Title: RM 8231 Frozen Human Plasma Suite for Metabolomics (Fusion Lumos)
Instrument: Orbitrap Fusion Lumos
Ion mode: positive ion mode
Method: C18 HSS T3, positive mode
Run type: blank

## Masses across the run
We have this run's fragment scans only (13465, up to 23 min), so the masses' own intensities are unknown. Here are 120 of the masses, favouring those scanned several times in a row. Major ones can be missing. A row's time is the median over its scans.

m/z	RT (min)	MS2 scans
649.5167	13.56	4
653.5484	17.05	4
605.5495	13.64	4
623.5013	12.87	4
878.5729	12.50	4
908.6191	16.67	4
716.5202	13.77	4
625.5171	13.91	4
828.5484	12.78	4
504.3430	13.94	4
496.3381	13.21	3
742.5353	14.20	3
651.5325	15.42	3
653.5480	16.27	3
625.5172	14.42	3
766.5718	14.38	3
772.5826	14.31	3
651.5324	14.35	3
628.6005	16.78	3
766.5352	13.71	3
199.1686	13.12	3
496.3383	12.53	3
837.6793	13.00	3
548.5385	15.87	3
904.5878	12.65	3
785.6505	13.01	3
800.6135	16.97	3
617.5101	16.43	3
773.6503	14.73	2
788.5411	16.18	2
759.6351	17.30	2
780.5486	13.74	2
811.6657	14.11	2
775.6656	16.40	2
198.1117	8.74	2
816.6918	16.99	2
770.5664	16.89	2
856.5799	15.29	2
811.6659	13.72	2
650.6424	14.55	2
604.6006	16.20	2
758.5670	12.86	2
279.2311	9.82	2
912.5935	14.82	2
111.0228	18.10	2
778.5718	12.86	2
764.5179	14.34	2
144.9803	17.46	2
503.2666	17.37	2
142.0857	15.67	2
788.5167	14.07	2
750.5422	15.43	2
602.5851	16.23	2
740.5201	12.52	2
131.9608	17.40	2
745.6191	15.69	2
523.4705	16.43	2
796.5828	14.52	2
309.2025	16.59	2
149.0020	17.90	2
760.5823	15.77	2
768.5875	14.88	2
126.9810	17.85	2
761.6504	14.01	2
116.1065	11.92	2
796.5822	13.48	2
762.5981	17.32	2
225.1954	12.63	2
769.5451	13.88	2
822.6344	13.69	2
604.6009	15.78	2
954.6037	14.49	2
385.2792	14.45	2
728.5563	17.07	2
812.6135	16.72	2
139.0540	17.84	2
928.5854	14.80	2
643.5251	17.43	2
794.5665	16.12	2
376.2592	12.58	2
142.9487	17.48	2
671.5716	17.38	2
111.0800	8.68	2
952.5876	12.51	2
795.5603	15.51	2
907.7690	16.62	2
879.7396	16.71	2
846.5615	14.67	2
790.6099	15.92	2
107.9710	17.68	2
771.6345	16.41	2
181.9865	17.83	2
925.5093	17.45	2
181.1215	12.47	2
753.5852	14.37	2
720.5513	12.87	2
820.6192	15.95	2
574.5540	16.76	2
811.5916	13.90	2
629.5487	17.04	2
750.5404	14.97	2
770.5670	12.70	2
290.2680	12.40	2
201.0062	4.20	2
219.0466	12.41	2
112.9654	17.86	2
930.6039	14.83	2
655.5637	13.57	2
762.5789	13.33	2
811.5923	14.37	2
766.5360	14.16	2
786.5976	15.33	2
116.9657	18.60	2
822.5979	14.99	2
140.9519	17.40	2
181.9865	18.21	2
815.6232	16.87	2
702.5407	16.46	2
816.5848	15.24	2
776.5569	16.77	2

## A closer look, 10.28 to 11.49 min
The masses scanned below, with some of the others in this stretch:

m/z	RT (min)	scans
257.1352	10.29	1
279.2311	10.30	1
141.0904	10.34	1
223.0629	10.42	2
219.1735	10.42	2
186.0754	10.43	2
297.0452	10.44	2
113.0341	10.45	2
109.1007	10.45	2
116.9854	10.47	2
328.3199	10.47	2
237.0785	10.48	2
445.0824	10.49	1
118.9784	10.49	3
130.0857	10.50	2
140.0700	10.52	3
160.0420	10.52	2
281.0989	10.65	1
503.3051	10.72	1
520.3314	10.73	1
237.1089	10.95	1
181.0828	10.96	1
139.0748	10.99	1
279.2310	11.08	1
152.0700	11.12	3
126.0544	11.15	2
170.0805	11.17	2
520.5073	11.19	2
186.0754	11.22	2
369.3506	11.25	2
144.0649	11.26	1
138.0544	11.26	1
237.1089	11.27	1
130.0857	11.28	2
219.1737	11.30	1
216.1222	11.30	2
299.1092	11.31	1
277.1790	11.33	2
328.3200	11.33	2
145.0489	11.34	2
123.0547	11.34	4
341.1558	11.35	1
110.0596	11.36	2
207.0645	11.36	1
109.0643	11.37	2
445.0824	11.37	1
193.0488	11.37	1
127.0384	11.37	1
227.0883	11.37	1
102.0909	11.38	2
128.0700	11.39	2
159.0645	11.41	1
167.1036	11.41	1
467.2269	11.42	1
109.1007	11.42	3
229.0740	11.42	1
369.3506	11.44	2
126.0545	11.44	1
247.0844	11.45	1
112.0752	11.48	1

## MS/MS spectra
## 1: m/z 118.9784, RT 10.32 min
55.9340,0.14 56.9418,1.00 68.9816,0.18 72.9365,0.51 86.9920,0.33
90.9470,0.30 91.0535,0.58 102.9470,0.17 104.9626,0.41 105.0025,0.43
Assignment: Reads as iron adduct ion (FeC2H7O2+).

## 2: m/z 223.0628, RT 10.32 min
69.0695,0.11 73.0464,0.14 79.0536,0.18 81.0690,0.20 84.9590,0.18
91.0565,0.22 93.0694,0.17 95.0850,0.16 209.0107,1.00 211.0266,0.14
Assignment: Reads as calcium adduct ion (CaC10H15O3+). This scan alone may not settle the call.

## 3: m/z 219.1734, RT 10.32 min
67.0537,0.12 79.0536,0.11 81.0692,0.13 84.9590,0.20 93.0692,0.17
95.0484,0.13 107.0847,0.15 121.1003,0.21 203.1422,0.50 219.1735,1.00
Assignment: Ion formula C15H23O+; adduct and structure open.
Peaks: m/z 67.0537 C5H7+ | m/z 79.0536 C6H7+ | m/z 81.0692 C6H9+ | m/z 93.0692 C7H9+ | m/z 95.0484 C6H7O+ | m/z 107.0847 C8H11+ | m/z 121.1003 C9H13+ | m/z 203.1422 C14H19O+ | m/z 219.1735 precursor
Possible structures for C15H24O2 [M+H-H2O]+ (probability): 3,5-Di-tert-butyl-4-hydroxybenzyl alcohol, CC(C)(C)c1cc(CO)cc(C(C)(C)C)c1O (28%) | something else (72%)

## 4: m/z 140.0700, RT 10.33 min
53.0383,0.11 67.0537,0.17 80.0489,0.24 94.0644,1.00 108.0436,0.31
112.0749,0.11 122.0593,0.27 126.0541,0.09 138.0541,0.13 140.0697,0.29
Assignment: Ion formula C7H10NO2+; adduct and structure open.
Peaks: m/z 53.0383 C4H5+ | m/z 67.0537 C5H7+ | m/z 80.0489 C5H6N+ | m/z 94.0644 C6H8N+ | m/z 108.0436 C6H6NO+ | m/z 112.0749 C6H10NO+ | m/z 122.0593 C7H8NO+ | m/z 126.0541 C6H8NO2+ | m/z 140.0697 precursor

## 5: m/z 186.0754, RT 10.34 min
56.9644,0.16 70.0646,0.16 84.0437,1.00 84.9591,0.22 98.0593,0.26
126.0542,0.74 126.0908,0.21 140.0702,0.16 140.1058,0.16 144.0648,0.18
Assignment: Ion formula C8H12NO4+; adduct and structure open.
Peaks: m/z 70.0646 C4H8N+ | m/z 84.0437 C4H6NO+ | m/z 98.0593 C5H8NO+ | m/z 126.0542 C6H8NO2+ | m/z 140.0702 C7H10NO2+ | m/z 144.0648 C6H10NO3+

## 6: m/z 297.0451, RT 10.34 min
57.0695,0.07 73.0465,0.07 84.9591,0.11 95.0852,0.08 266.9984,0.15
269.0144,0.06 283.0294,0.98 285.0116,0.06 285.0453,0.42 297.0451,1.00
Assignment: Small ions: 95.0852 C7H11+, 57.0695 C4H9+.

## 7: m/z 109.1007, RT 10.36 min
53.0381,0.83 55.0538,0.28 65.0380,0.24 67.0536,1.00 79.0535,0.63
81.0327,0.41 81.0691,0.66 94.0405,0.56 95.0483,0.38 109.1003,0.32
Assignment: Ion formula C8H13+; adduct and structure open. May be an in-source fragment.
Peaks: m/z 53.0381 C4H5+ | m/z 55.0538 C4H7+ | m/z 65.0380 C5H5+ | m/z 67.0536 C5H7+ | m/z 79.0535 C6H7+ | m/z 81.0691 C6H9+ | m/z 109.1003 precursor

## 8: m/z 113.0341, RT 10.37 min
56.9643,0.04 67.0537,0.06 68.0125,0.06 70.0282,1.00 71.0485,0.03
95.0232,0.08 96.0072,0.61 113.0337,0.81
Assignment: Tentatively Uracil, O=c1cc[nH]c(=O)[nH]1 (C4H4N2O2, [M+H]+). Likely class: Diazines.
Peaks: m/z 68.0125 C3H2NO+ | m/z 70.0282 C3H4NO+ | m/z 95.0232 C4H3N2O+ | m/z 96.0072 C4H2NO2+ | m/z 113.0337 precursor
Possible structures for C4H4N2O2 [M+H]+ (probability): Uracil, O=c1cc[nH]c(=O)[nH]1 (61%) | something else (39%)

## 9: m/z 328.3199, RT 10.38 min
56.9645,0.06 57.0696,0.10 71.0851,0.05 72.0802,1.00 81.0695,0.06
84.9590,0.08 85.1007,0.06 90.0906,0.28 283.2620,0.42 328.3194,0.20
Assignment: C20H42NO2+; most likely C20H41NO2 as [M+H]+. No structure assigned. Likely class: Fatty Acyls.
Peaks: m/z 57.0696 C4H9+ | m/z 71.0851 C5H11+ | m/z 72.0802 C4H10N+ | m/z 81.0695 C6H9+ | m/z 85.1007 C6H13+ | m/z 90.0906 C4H12NO+ | m/z 283.2620 C18H35O2+ | m/z 328.3194 precursor
Possible structures for C20H41NO2 [M+H]+ (probability): 2-(dimethylamino)ethyl hexadecanoate, CCCCCCCCCCCCCCCC(=O)OCCN(C)C (16%) | 1-(dimethylamino)ethyl hexadecanoate, CCCCCCCCCCCCCCCC(=O)OC(C)N(C)C (9%) | something else (75%)

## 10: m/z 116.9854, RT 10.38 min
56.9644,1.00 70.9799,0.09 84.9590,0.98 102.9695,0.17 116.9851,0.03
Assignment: Reads as inorganic or metal-containing ion.

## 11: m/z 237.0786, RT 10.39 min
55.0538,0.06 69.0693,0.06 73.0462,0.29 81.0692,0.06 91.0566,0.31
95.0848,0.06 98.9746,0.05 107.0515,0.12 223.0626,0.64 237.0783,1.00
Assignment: Reads as siloxane background ion.

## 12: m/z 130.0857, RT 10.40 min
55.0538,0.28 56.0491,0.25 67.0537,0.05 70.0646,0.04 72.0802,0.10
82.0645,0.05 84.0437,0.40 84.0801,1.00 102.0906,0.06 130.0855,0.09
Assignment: Ion formula C6H12NO2+; adduct and structure open.
Peaks: m/z 55.0538 C4H7+ | m/z 56.0491 C3H6N+ | m/z 67.0537 C5H7+ | m/z 70.0646 C4H8N+ | m/z 72.0802 C4H10N+ | m/z 82.0645 C5H8N+ | m/z 84.0437 C4H6NO+ | m/z 84.0801 C5H10N+ | m/z 102.0906 C5H12NO+ | m/z 130.0855 precursor

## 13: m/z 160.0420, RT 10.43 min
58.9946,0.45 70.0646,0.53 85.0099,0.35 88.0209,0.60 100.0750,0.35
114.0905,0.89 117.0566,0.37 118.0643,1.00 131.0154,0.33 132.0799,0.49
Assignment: Ion formula C6H10NO2S+; adduct and structure open.
Peaks: m/z 58.9946 C2H3S+ | m/z 70.0646 C4H8N+ | m/z 85.0099 C4H5S+ | m/z 88.0209 C3H6NS+ | m/z 100.0750 C5H10NO+ | m/z 131.0154 C5H7O2S+

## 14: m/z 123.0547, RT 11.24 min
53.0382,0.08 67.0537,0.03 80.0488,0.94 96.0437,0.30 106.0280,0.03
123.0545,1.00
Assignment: Level 2: Nicotinamide | C6H6N2O | [M+H]+ | NC(=O)c1cccnc1.
Peaks: m/z 53.0382 C4H5+ | m/z 80.0488 C5H6N+ | m/z 96.0437 C5H6NO+ | m/z 106.0280 C6H4NO+ | m/z 123.0545 precursor

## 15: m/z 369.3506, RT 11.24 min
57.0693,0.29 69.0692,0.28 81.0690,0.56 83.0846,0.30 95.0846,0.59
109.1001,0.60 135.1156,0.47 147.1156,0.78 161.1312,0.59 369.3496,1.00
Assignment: Ion formula C27H45+; adduct and structure open.
Peaks: m/z 57.0693 C4H9+ | m/z 69.0692 C5H9+ | m/z 81.0690 C6H9+ | m/z 83.0846 C6H11+ | m/z 95.0846 C7H11+ | m/z 109.1001 C8H13+ | m/z 135.1156 C10H15+ | m/z 147.1156 C11H15+ | m/z 161.1312 C12H17+ | m/z 369.3496 precursor

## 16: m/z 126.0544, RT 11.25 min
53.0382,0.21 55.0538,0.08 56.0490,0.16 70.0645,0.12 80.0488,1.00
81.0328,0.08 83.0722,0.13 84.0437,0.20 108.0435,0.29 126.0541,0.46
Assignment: Ion formula C6H8NO2+; adduct and structure open.
Peaks: m/z 53.0382 C4H5+ | m/z 55.0538 C4H7+ | m/z 56.0490 C3H6N+ | m/z 70.0645 C4H8N+ | m/z 80.0488 C5H6N+ | m/z 81.0328 C5H5O+ | m/z 84.0437 C4H6NO+ | m/z 108.0435 C6H6NO+ | m/z 126.0541 precursor

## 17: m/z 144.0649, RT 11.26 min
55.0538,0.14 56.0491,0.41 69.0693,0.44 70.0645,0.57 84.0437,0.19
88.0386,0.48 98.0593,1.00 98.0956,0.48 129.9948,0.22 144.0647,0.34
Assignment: Ion formula C6H10NO3+; adduct and structure open.
Peaks: m/z 55.0538 C4H7+ | m/z 56.0491 C3H6N+ | m/z 69.0693 C5H9+ | m/z 70.0645 C4H8N+ | m/z 84.0437 C4H6NO+ | m/z 88.0386 C3H6NO2+ | m/z 98.0593 C5H8NO+ | m/z 144.0647 precursor

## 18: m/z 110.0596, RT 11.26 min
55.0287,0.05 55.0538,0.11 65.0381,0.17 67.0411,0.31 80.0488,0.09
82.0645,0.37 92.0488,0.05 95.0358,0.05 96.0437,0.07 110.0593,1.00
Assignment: Ion formula C6H8NO+; adduct and structure open.
Peaks: m/z 55.0538 C4H7+ | m/z 65.0381 C5H5+ | m/z 80.0488 C5H6N+ | m/z 82.0645 C5H8N+ | m/z 92.0488 C6H6N+ | m/z 95.0358 C5H5NO+• | m/z 96.0437 C5H6NO+ | m/z 110.0593 precursor

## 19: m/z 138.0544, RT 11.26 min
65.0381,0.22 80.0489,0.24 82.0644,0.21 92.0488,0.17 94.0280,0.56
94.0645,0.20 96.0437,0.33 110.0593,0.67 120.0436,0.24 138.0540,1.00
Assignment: Ion formula C7H8NO2+; adduct and structure open.
Peaks: m/z 65.0381 C5H5+ | m/z 80.0489 C5H6N+ | m/z 82.0644 C5H8N+ | m/z 92.0488 C6H6N+ | m/z 94.0280 C5H4NO+ | m/z 94.0645 C6H8N+ | m/z 96.0437 C5H6NO+ | m/z 110.0593 C6H8NO+ | m/z 120.0436 C7H6NO+ | m/z 138.0540 precursor

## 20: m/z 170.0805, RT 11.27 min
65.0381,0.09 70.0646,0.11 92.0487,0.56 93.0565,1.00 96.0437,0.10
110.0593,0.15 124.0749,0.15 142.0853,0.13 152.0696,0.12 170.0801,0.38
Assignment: C8H12NO3+; most likely C8H11NO3 as [M+H]+. No structure assigned.
Peaks: m/z 65.0381 C5H5+ | m/z 70.0646 C4H8N+ | m/z 92.0487 C6H6N+ | m/z 93.0565 C6H7N+• | m/z 96.0437 C5H6NO+ | m/z 110.0593 C6H8NO+ | m/z 124.0749 C7H10NO+ | m/z 142.0853 C7H12NO2+ | m/z 152.0696 C8H10NO2+ | m/z 170.0801 precursor
Possible structures for C8H11NO3 [M+H]+ (probability): pyridoxine, Cc1ncc(CO)c(CO)c1O (12%) | 2-hydroxy-1-[1-(2-hydroxyethyl)pyrrol-2-yl]ethanone, O=C(CO)c1cccn1CCO (6%) | 7-(hydroxymethyl)-2,3-dihydro-1H-pyrrolizine-1,2-diol, OCc1ccn2c1C(O)C(O)C2 (4%) | something else (78%)

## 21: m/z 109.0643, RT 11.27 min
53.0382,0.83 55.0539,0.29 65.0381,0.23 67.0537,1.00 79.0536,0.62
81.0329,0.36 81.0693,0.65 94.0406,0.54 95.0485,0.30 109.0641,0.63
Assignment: Ion formula C7H9O+; adduct and structure open.
Peaks: m/z 53.0382 C4H5+ | m/z 55.0539 C4H7+ | m/z 65.0381 C5H5+ | m/z 67.0537 C5H7+ | m/z 79.0536 C6H7+ | m/z 81.0329 C5H5O+ | m/z 81.0693 C6H9+ | m/z 94.0406 C6H6O+• | m/z 95.0485 C6H7O+ | m/z 109.0641 precursor

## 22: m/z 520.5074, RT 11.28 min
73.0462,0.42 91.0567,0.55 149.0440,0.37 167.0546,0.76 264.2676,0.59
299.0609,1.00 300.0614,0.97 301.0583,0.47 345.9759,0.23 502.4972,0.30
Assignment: Level 3: Cer 18:1;O2/16:0 | C34H67NO3 | [M+H-H2O]+.
Peaks: m/z 264.2676 C18H34N+

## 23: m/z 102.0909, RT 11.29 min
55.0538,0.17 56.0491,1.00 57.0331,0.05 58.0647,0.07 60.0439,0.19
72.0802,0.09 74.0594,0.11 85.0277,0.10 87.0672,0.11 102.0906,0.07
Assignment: Ion formula C5H12NO+; adduct and structure open.
Peaks: m/z 55.0538 C4H7+ | m/z 56.0491 C3H6N+ | m/z 57.0331 C3H5O+ | m/z 58.0647 C3H8N+ | m/z 60.0439 C2H6NO+ | m/z 72.0802 C4H10N+ | m/z 74.0594 C3H8NO+ | m/z 102.0906 precursor

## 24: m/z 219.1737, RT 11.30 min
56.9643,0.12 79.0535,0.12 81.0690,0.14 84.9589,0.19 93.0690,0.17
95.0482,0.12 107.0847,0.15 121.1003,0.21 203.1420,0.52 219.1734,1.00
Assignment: Ion formula C15H23O+; adduct and structure open.
Peaks: m/z 79.0535 C6H7+ | m/z 81.0690 C6H9+ | m/z 93.0690 C7H9+ | m/z 95.0482 C6H7O+ | m/z 107.0847 C8H11+ | m/z 121.1003 C9H13+ | m/z 203.1420 C14H19O+ | m/z 219.1734 precursor
Possible structures for C15H24O2 [M+H-H2O]+ (probability): 3,5-Di-tert-butyl-4-hydroxybenzyl alcohol, CC(C)(C)c1cc(CO)cc(C(C)(C)C)c1O (28%) | something else (72%)

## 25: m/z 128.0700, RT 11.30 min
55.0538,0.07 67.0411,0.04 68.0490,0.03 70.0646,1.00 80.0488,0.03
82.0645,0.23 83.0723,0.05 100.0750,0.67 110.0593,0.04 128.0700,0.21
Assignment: Ion formula C6H10NO2+; adduct and structure open.
Peaks: m/z 55.0538 C4H7+ | m/z 70.0646 C4H8N+ | m/z 82.0645 C5H8N+ | m/z 100.0750 C5H10NO+ | m/z 128.0700 precursor

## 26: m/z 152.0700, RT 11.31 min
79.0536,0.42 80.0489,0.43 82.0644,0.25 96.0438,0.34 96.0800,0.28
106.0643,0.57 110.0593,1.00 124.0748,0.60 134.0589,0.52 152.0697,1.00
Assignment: Ion formula C8H10NO2+; adduct and structure open.
Peaks: m/z 79.0536 C6H7+ | m/z 80.0489 C5H6N+ | m/z 82.0644 C5H8N+ | m/z 96.0438 C5H6NO+ | m/z 96.0800 C6H10N+ | m/z 106.0643 C7H8N+ | m/z 110.0593 C6H8NO+ | m/z 124.0748 C7H10NO+ | m/z 134.0589 C8H8NO+ | m/z 152.0697 precursor

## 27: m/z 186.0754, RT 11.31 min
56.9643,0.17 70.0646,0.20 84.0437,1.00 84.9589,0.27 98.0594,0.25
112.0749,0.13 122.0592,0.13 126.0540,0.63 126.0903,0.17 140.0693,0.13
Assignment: Ion formula C8H12NO4+; adduct and structure open.
Peaks: m/z 70.0646 C4H8N+ | m/z 84.0437 C4H6NO+ | m/z 98.0594 C5H8NO+ | m/z 112.0749 C6H10NO+ | m/z 122.0592 C7H8NO+ | m/z 126.0540 C6H8NO2+ | m/z 140.0693 C7H10NO2+

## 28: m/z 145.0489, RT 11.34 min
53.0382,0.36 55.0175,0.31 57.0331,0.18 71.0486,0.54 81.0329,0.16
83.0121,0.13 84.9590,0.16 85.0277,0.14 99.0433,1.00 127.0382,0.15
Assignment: Ion formula C6H9O4+; adduct and structure open.
Peaks: m/z 53.0382 C4H5+ | m/z 55.0175 C3H3O+ | m/z 57.0331 C3H5O+ | m/z 71.0486 C4H7O+ | m/z 81.0329 C5H5O+ | m/z 83.0121 C4H3O2+ | m/z 85.0277 C4H5O2+ | m/z 99.0433 C5H7O2+ | m/z 127.0382 C6H7O3+

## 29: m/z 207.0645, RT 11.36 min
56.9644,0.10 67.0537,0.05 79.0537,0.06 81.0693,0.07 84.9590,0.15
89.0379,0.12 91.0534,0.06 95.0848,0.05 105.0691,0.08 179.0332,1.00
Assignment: C11H11O4+; most likely C11H10O4 as [M+H]+. No structure assigned.
Peaks: m/z 67.0537 C5H7+ | m/z 79.0537 C6H7+ | m/z 89.0379 C7H5+ | m/z 91.0534 C7H7+ | m/z 105.0691 C8H9+ | m/z 179.0332 C9H7O4+

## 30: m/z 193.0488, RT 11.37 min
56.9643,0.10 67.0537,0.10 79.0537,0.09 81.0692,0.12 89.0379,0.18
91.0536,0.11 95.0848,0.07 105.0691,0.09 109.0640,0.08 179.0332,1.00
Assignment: Ion formula C10H9O4+; adduct and structure open.
Peaks: m/z 79.0537 C6H7+ | m/z 89.0379 C7H5+ | m/z 91.0536 C7H7+ | m/z 105.0691 C8H9+ | m/z 109.0640 C7H9O+ | m/z 179.0332 C9H7O4+

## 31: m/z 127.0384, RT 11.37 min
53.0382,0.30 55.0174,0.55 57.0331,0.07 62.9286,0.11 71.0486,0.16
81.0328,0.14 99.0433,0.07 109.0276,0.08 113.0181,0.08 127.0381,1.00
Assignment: Ion formula C6H7O3+; adduct and structure open.
Peaks: m/z 53.0382 C4H5+ | m/z 55.0174 C3H3O+ | m/z 57.0331 C3H5O+ | m/z 71.0486 C4H7O+ | m/z 81.0328 C5H5O+ | m/z 99.0433 C5H7O2+ | m/z 109.0276 C6H5O2+ | m/z 127.0381 precursor

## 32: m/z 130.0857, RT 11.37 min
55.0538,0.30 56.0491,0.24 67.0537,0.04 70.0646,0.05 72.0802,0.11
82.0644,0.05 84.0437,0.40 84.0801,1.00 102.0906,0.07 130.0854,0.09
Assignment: Ion formula C6H12NO2+; adduct and structure open.
Peaks: m/z 55.0538 C4H7+ | m/z 56.0491 C3H6N+ | m/z 67.0537 C5H7+ | m/z 70.0646 C4H8N+ | m/z 72.0802 C4H10N+ | m/z 82.0644 C5H8N+ | m/z 84.0437 C4H6NO+ | m/z 84.0801 C5H10N+ | m/z 102.0906 C5H12NO+ | m/z 130.0854 precursor

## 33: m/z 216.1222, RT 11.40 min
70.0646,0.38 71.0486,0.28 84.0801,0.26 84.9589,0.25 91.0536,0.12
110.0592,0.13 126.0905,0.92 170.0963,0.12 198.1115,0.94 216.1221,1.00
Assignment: C10H18NO4+; most likely C10H17NO4 as [M+H]+. No structure assigned.
Peaks: m/z 70.0646 C4H8N+ | m/z 71.0486 C4H7O+ | m/z 84.0801 C5H10N+ | m/z 91.0536 C7H7+ | m/z 110.0592 C6H8NO+ | m/z 126.0905 C7H12NO+ | m/z 198.1115 C10H16NO3+ | m/z 216.1221 precursor

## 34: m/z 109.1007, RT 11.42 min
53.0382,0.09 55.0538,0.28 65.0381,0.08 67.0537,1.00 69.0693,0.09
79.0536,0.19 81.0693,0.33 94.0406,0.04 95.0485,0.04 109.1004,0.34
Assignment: Ion formula C8H13+; adduct and structure open.
Peaks: m/z 53.0382 C4H5+ | m/z 55.0538 C4H7+ | m/z 65.0381 C5H5+ | m/z 67.0537 C5H7+ | m/z 69.0693 C5H9+ | m/z 79.0536 C6H7+ | m/z 81.0693 C6H9+ | m/z 109.1004 precursor

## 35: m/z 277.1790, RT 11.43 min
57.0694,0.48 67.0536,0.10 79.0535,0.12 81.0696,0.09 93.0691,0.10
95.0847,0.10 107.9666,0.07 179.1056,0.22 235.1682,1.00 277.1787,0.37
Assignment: Ion formula C17H25O3+; adduct and structure open.
Peaks: m/z 57.0694 C4H9+ | m/z 67.0536 C5H7+ | m/z 79.0535 C6H7+ | m/z 81.0696 C6H9+ | m/z 93.0691 C7H9+ | m/z 95.0847 C7H11+ | m/z 179.1056 C11H15O2+ | m/z 235.1682 C15H23O2+ | m/z 277.1787 precursor

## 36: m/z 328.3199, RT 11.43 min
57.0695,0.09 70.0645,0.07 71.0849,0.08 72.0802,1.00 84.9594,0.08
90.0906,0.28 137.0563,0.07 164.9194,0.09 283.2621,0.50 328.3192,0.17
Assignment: C20H42NO2+; most likely C20H41NO2 as [M+H]+. No structure assigned. Likely class: Fatty Acyls.
Peaks: m/z 57.0695 C4H9+ | m/z 70.0645 C4H8N+ | m/z 71.0849 C5H11+ | m/z 72.0802 C4H10N+ | m/z 90.0906 C4H12NO+ | m/z 283.2621 C18H35O2+ | m/z 328.3192 precursor
Possible structures for C20H41NO2 [M+H]+ (probability): 2-(dimethylamino)ethyl hexadecanoate, CCCCCCCCCCCCCCCC(=O)OCCN(C)C (16%) | 1-(dimethylamino)ethyl hexadecanoate, CCCCCCCCCCCCCCCC(=O)OC(C)N(C)C (9%) | something else (75%)

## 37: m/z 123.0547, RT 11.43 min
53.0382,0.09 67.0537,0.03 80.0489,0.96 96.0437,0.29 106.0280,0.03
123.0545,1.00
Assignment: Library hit: Nicotinamide; C6H6N2O; [M+H]+; O=C(N)c1cccnc1.
Peaks: m/z 53.0382 C4H5+ | m/z 80.0489 C5H6N+ | m/z 96.0437 C5H6NO+ | m/z 106.0280 C6H4NO+ | m/z 123.0545 precursor

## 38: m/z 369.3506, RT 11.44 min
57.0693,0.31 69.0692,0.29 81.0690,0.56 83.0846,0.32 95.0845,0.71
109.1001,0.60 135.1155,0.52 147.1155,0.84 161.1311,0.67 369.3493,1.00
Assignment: Ion formula C27H45+; adduct and structure open. Likely class: Steroids and steroid derivatives.
Peaks: m/z 57.0693 C4H9+ | m/z 69.0692 C5H9+ | m/z 81.0690 C6H9+ | m/z 83.0846 C6H11+ | m/z 95.0845 C7H11+ | m/z 109.1001 C8H13+ | m/z 135.1155 C10H15+ | m/z 147.1155 C11H15+ | m/z 161.1311 C12H17+ | m/z 369.3493 precursor

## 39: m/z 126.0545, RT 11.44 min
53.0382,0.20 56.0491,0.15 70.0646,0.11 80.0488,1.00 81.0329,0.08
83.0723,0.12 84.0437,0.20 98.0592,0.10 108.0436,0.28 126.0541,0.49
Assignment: Ion formula C6H8NO2+; adduct and structure open.
Peaks: m/z 53.0382 C4H5+ | m/z 56.0491 C3H6N+ | m/z 70.0646 C4H8N+ | m/z 80.0488 C5H6N+ | m/z 81.0329 C5H5O+ | m/z 84.0437 C4H6NO+ | m/z 98.0592 C5H8NO+ | m/z 108.0436 C6H6NO+ | m/z 126.0541 precursor

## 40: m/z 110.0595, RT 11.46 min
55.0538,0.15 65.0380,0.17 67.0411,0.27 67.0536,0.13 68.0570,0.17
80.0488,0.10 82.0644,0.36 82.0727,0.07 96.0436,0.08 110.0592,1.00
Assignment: Ion formula C6H8NO+; adduct and structure open.
Peaks: m/z 55.0538 C4H7+ | m/z 65.0380 C5H5+ | m/z 67.0536 C5H7+ | m/z 80.0488 C5H6N+ | m/z 82.0644 C5H8N+ | m/z 96.0436 C5H6NO+ | m/z 110.0592 precursor

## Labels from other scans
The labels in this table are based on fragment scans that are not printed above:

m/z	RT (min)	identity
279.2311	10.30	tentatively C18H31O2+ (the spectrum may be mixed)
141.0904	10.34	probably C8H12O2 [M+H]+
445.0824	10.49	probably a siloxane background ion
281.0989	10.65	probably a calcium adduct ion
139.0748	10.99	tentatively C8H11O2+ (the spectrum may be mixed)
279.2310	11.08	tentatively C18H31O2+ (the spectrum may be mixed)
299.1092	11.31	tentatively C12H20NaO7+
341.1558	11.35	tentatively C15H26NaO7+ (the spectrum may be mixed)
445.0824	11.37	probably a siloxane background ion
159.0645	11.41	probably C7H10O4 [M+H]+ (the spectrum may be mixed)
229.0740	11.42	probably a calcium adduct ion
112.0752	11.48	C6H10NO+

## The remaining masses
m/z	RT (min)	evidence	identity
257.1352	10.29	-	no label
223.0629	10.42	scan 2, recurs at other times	probably a calcium adduct ion (perhaps background, or a peak's tail)
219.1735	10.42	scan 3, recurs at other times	C15H23O+ (perhaps background, or a peak's tail)
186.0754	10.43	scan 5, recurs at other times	C8H12NO4+ (perhaps background, or a peak's tail)
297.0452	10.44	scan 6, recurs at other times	no label (perhaps background, or a peak's tail)
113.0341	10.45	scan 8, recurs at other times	tentatively Uracil, C4H4N2O2 [M+H]+ (perhaps background, or a peak's tail)
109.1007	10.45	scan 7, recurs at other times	C8H13+ (perhaps background, or a peak's tail)
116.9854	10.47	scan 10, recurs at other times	probably an inorganic or metal-containing ion (perhaps background, or a peak's tail)
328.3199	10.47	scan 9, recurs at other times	probably C20H41NO2 [M+H]+ (perhaps background, or a peak's tail)
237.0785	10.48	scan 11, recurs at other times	probably a siloxane background ion (perhaps background, or a peak's tail)
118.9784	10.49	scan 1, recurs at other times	probably an iron adduct ion (perhaps background, or a peak's tail)
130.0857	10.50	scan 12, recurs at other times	C6H12NO2+ (perhaps background, or a peak's tail)
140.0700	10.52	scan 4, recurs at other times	C7H10NO2+ (perhaps background, or a peak's tail)
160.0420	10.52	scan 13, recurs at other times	C6H10NO2S+ (perhaps background, or a peak's tail)
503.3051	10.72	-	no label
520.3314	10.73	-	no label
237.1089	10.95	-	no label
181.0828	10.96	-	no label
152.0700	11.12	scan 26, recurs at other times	C8H10NO2+ (perhaps background, or a peak's tail)
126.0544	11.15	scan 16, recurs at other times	C6H8NO2+ (perhaps background, or a peak's tail)
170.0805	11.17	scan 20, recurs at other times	probably C8H11NO3 [M+H]+ (perhaps background, or a peak's tail)
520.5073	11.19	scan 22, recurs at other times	Cer 18:1;O2/16:0, C34H67NO3 [M+H-H2O]+ (perhaps background, or a peak's tail)
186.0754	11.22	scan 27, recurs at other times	C8H12NO4+ (perhaps background, or a peak's tail)
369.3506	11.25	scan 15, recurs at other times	C27H45+ (perhaps background, or a peak's tail)
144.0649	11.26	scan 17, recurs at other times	C6H10NO3+ (perhaps background, or a peak's tail)
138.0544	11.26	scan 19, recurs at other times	C7H8NO2+ (perhaps background, or a peak's tail)
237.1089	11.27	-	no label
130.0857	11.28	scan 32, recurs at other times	C6H12NO2+ (perhaps background, or a peak's tail)
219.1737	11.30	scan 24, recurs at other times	C15H23O+ (perhaps background, or a peak's tail)
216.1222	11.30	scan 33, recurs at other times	probably C10H17NO4 [M+H]+ (perhaps background, or a peak's tail)
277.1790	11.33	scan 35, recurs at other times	C17H25O3+ (perhaps background, or a peak's tail)
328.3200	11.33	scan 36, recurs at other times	probably C20H41NO2 [M+H]+ (perhaps background, or a peak's tail)
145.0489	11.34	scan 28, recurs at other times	C6H9O4+ (perhaps background, or a peak's tail)
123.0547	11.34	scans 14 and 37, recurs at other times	putatively Nicotinamide, C6H6N2O [M+H]+ (perhaps background, or a peak's tail)
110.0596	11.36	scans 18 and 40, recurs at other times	C6H8NO+ (perhaps background, or a peak's tail)
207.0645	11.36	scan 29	probably C11H10O4 [M+H]+
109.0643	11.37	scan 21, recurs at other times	C7H9O+ (perhaps background, or a peak's tail)
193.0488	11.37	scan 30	C10H9O4+
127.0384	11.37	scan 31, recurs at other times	C6H7O3+ (perhaps background, or a peak's tail)
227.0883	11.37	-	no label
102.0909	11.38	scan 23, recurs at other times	C5H12NO+ (perhaps background, or a peak's tail)
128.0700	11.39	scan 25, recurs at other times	C6H10NO2+ (perhaps background, or a peak's tail)
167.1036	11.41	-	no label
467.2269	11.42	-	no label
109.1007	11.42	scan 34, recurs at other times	C8H13+ (perhaps background, or a peak's tail)
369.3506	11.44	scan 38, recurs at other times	C27H45+ (perhaps background, or a peak's tail)
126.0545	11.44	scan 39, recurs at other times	C6H8NO2+ (perhaps background, or a peak's tail)
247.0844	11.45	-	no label